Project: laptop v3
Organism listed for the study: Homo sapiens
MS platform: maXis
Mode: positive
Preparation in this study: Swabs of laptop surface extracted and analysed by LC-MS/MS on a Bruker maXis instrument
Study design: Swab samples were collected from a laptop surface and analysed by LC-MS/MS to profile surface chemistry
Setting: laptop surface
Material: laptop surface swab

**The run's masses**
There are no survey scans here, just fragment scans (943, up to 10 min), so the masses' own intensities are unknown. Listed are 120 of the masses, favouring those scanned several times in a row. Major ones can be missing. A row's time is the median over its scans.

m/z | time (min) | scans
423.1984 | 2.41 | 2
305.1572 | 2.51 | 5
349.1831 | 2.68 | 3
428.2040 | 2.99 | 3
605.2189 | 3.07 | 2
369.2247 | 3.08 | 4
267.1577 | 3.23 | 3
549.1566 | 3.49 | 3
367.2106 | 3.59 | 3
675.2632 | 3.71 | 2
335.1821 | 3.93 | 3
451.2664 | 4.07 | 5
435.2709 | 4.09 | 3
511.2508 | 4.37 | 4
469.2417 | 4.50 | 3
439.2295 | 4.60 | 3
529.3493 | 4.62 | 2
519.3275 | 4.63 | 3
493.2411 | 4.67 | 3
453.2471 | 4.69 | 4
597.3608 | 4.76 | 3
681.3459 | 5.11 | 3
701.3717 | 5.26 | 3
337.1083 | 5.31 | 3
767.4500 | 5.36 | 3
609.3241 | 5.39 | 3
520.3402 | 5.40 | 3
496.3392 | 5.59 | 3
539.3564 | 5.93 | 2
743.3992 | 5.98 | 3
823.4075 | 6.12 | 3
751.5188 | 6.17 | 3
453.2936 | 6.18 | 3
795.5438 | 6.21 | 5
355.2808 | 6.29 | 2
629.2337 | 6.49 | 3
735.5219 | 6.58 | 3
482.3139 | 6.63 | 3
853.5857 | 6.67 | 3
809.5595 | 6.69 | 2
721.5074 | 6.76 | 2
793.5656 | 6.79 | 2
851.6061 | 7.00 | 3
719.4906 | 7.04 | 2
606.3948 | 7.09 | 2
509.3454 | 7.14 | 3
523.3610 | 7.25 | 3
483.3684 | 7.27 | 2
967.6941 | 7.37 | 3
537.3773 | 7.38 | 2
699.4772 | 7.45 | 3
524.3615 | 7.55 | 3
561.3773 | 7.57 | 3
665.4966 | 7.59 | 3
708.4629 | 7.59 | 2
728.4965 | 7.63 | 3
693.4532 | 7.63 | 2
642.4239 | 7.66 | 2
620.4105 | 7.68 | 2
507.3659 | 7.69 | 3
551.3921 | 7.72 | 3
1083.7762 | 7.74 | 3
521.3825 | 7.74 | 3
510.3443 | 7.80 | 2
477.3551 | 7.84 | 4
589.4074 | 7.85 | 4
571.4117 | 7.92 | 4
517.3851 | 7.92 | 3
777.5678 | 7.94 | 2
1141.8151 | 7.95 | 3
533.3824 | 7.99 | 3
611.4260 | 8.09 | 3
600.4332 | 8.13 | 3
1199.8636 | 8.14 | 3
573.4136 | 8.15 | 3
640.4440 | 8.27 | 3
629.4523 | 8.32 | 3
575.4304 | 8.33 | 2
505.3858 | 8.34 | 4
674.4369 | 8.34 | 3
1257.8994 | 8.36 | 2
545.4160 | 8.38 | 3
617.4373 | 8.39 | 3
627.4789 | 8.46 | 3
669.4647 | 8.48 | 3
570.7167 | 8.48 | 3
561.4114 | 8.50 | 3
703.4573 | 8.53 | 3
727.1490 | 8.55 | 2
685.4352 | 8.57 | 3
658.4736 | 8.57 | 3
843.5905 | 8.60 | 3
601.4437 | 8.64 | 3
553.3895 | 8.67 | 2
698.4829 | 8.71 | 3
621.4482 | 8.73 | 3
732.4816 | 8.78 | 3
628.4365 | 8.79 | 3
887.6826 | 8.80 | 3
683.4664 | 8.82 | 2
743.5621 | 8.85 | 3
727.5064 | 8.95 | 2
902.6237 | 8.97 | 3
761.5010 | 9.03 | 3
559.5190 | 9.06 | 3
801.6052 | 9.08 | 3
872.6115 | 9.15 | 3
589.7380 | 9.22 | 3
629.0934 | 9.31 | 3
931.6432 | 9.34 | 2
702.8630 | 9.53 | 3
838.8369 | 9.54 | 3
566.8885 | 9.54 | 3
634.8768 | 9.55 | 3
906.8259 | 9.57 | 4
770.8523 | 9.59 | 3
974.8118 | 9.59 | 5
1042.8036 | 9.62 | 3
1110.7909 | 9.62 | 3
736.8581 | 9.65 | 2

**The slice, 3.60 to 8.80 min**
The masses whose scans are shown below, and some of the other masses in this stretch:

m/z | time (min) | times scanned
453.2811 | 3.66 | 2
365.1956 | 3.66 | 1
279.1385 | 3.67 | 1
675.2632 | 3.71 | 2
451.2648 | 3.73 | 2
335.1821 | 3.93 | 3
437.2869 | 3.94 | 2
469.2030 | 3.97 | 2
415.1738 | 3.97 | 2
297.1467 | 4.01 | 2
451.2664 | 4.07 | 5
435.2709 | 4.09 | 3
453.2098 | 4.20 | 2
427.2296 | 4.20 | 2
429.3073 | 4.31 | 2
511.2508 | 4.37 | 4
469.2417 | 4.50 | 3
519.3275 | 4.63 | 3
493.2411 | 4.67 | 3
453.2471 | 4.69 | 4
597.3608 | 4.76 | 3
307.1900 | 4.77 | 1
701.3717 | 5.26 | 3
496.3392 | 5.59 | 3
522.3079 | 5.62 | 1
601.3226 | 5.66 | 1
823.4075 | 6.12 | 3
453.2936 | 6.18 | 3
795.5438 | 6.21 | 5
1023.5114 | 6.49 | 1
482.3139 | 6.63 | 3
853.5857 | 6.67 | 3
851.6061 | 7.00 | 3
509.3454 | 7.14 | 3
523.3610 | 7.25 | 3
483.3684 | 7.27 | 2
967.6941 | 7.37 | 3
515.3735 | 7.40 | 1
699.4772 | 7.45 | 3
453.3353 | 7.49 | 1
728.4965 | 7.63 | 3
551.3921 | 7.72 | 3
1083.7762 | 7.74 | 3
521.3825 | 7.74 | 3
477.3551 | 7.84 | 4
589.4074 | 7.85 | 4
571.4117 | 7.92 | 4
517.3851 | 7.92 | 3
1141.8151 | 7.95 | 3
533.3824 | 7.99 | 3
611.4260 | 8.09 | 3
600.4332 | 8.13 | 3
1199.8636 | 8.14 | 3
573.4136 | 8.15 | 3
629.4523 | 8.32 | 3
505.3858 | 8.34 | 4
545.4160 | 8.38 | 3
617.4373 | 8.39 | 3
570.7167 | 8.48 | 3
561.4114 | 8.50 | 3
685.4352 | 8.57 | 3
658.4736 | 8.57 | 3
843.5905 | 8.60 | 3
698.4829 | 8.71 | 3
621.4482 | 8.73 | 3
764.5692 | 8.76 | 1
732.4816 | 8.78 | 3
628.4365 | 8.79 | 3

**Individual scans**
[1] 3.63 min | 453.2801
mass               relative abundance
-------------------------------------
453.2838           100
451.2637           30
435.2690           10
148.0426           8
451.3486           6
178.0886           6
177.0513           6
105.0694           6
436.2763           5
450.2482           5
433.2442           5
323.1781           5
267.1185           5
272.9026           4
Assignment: Mass differences fit H2O to 435.2690. Low-mass fragments fit 105.0694 C8H9+. No formula scored well. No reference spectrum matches.

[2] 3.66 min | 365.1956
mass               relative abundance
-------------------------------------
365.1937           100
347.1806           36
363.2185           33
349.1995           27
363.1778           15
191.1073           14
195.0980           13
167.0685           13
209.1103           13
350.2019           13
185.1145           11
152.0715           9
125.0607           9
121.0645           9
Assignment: Tentative composition C20H29O6+.

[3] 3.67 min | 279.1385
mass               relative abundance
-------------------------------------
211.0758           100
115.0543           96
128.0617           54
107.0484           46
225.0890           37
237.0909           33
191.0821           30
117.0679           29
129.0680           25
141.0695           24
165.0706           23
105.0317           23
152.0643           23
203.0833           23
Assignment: C19H19O2+; most likely C19H18O2 as [M+H]+. No structure assigned. Estimated probability 0.76.
Annotated peaks:
- 237.0909 = C16H13O2+ (C3H6 lost)
- 211.0758 = C14H11O2+ (C5H8 lost)
- 165.0706 = C13H9+
- 141.0695 = C11H9+
- 128.0617 = C10H8+•
- 115.0543 = C9H7+
- 107.0484 = C7H7O+
Ranked candidates for C19H18O2 [M+H]+:
- Oc1ccc2cc1Oc1ccc(cc1)CCC=CC=CC2 (0.10)
- something else (0.90)

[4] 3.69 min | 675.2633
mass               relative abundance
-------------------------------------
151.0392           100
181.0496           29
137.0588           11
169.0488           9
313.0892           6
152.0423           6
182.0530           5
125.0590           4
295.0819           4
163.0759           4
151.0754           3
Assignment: [M+H]+ of C34H42O14; a weak lead is COc1cc(CC(CO)C(CO)Cc2ccc(OC3OC(COC(=O)c4ccc(O)c(OC)c4)C(O)C(O)C3O)c(OC)c2)ccc1O or something close to it. Estimated probability 0.52.
Annotated peaks:
- 181.0496 = C9H9O4+
- 169.0488 = C8H9O4+
- 151.0392 = C8H7O3+
- 137.0588 = C8H9O2+
- 125.0590 = C7H9O2+
Ranked candidates for C34H42O14 [M+H]+:
- COc1cc(CC(CO)C(CO)Cc2ccc(OC3OC(COC(=O)c4ccc(O)c(OC)c4)C(O)C(O)C3O)c(OC)c2)ccc1O (0.41)
- something else (0.59)

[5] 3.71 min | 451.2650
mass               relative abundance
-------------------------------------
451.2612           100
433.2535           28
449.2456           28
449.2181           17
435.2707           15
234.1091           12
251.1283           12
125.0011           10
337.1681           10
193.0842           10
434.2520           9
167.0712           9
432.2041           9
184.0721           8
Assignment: Mass differences fit H2O to 433.2535. No formula scored well. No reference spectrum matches.

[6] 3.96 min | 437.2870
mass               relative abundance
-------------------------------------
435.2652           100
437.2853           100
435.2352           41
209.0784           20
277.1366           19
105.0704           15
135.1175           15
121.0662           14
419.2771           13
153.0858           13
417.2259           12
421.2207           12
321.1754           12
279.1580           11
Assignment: Mass differences fit H2O to 419.2771. Low-mass fragments fit 135.1175 C10H15+, 105.0704 C8H9+. No formula scored well. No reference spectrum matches.

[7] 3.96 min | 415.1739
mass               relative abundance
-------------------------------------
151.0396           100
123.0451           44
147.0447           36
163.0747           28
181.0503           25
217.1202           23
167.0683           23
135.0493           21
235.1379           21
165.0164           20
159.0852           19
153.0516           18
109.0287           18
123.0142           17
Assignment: Tentative composition C23H27O7+. Some main peaks are unassigned, so the spectrum may be mixed.

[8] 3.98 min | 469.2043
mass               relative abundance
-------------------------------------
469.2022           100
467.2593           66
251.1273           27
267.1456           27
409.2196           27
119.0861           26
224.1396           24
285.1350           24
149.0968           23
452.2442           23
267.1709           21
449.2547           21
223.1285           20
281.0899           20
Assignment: Low-mass fragments fit 149.0968 C10H13O+, 119.0861 C9H11+. No formula scored well. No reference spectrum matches.

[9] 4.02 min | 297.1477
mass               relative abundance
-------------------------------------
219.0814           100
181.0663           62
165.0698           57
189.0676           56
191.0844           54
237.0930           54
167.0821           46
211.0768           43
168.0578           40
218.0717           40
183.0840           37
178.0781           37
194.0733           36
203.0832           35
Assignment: C19H21O3+; most likely C19H20O3 as [M+H]+. No structure assigned.

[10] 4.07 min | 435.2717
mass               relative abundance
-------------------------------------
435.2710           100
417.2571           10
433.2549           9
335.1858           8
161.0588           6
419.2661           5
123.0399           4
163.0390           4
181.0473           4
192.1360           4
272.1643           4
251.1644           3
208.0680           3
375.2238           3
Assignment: Tentative formulas, best first: C20H39N2O8+, score 0.11. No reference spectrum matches.

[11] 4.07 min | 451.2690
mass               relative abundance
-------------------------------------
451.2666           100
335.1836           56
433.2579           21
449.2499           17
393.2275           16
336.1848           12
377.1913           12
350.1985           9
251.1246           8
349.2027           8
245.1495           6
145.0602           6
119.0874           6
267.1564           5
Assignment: Mass differences fit H2O to 433.2579. Low-mass fragments fit 145.0602 C5H9N2O3+. No formula scored well. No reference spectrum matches.

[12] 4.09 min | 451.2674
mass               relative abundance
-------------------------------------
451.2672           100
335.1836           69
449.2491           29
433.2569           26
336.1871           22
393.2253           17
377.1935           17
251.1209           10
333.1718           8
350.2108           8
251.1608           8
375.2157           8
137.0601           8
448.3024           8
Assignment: Mass differences fit H2O to 433.2569. No formula scored well. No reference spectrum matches.

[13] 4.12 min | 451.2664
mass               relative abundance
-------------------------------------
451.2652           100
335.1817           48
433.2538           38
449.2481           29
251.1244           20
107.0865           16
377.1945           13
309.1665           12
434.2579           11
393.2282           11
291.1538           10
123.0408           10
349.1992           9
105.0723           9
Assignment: Mass differences fit H2O to 433.2538. No formula scored well. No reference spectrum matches.

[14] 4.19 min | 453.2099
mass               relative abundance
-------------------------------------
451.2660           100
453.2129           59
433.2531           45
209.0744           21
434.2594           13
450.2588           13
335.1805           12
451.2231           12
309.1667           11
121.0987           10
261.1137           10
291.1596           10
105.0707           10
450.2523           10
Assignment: Low-mass fragments fit 105.0707 C8H9+. No formula scored well. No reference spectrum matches.

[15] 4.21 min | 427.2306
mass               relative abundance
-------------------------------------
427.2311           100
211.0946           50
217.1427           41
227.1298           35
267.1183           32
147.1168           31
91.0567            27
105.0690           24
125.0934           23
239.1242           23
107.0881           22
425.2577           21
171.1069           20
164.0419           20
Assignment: Tentative composition C20H36NaO8+. This ion alone may not settle the call.

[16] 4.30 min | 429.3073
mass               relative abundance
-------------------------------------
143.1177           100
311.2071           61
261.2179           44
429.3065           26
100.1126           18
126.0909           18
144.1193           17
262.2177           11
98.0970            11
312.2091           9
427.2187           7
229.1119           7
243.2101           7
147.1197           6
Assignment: Low-mass fragments fit 100.1126 C6H14N+, 98.0970 C6H12N+. Tentative formulas, best first: C21H41N4O5+, score 0.09. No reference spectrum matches.

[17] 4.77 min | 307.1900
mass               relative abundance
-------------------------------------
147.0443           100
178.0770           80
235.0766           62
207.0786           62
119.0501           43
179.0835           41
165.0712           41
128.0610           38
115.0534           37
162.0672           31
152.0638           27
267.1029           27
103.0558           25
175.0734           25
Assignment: Tentative composition C18H27O4+. Some main peaks are unassigned, so the spectrum may be mixed.

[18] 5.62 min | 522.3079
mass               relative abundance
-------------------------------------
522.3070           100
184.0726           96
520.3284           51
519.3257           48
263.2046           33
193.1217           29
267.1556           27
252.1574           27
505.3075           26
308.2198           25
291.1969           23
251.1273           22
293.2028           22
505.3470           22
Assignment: No formula scored well. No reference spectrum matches.

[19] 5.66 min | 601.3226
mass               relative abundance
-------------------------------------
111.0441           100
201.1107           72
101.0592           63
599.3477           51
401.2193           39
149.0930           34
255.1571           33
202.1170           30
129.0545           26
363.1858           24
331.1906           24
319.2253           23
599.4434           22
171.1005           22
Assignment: Tentative composition C30H49O12+.

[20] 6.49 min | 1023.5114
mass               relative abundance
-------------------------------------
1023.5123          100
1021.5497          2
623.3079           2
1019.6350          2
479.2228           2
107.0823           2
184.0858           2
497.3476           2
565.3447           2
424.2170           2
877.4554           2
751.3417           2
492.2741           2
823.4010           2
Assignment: Tentative composition C50H80NaO20+.

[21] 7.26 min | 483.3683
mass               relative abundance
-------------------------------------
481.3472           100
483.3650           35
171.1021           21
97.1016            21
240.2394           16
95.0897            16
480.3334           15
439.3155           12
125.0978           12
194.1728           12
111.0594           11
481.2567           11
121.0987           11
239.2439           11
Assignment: Tentative composition C28H51O6+. Some main peaks are unassigned, so the spectrum may be mixed.

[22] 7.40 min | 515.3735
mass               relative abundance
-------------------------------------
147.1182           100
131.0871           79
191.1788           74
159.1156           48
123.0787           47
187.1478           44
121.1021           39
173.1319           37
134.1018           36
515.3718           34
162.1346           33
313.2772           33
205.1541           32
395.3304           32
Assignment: Low-mass fragments fit 173.1319 C13H17+, 121.1021 C9H13+. No formula scored well. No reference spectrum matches.

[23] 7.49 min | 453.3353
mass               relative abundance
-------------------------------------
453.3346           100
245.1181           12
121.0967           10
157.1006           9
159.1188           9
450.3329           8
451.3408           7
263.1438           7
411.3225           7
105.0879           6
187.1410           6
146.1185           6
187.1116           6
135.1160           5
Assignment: Tentative composition C30H45O3+.

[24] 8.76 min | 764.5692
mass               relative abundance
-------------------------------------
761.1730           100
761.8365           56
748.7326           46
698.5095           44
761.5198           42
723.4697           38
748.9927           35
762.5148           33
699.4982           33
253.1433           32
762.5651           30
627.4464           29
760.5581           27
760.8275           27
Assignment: Tentative composition C42H79NNaO9+. This ion alone may not settle the call.

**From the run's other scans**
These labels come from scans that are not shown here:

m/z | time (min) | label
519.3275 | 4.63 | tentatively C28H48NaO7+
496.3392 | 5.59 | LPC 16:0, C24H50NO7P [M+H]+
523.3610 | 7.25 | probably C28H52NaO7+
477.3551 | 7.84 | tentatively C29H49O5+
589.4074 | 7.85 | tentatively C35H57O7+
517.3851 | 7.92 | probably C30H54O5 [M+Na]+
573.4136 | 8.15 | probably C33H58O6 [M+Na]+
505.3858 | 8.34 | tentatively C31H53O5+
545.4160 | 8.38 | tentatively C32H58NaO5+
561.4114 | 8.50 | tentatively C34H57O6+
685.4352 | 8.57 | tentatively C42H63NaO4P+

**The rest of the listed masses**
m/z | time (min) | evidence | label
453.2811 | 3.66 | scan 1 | no label
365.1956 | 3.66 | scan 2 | tentatively C20H29O6+
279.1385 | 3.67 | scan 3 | probably C19H18O2 [M+H]+
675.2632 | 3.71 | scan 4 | tentatively COc1cc(CC(CO)C(CO)Cc2ccc(OC3OC(COC(=O)c4ccc(O)c(OC)c4)C(O)C(O)C3O)c(OC)c2)ccc1O or an isomer, C34H42O14 [M+H]+
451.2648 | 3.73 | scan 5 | no label
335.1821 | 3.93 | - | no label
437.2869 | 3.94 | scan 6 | no label
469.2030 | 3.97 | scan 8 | no label
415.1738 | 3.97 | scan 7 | tentatively C23H27O7+ (the spectrum may be mixed)
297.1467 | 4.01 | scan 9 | probably C19H20O3 [M+H]+
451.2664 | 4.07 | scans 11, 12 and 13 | no label
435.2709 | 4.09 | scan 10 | no label
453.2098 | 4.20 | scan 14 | no label
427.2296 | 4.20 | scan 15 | tentatively C20H36NaO8+
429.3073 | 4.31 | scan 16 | no label
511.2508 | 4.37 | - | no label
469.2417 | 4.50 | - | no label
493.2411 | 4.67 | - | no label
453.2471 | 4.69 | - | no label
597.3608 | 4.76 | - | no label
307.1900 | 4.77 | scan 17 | tentatively C18H27O4+ (the spectrum may be mixed)
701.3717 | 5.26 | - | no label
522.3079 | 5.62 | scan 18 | no label
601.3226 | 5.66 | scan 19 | tentatively C30H49O12+
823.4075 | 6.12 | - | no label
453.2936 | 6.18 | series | probably a PEG-type polymer or detergent, one of a series with steps of C2H4O
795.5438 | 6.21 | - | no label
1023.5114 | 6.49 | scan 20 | tentatively C50H80NaO20+
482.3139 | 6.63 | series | probably a PEG-type polymer or detergent, one of a series with steps of C2H4O
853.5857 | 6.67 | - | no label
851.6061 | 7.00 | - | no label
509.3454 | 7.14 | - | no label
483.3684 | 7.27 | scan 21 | tentatively C28H51O6+ (the spectrum may be mixed)
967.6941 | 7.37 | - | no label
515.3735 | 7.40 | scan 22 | no label
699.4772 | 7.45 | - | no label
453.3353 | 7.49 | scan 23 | tentatively C30H45O3+
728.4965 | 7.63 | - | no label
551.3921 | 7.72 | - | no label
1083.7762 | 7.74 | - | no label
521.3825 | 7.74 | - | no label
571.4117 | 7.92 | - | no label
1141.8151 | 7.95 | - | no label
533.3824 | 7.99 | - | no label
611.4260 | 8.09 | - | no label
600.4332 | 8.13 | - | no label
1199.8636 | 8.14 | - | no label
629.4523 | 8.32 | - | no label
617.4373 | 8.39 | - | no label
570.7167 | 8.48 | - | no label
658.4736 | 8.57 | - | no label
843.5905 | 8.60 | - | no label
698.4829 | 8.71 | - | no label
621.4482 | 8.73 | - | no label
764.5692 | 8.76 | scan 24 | tentatively C42H79NNaO9+
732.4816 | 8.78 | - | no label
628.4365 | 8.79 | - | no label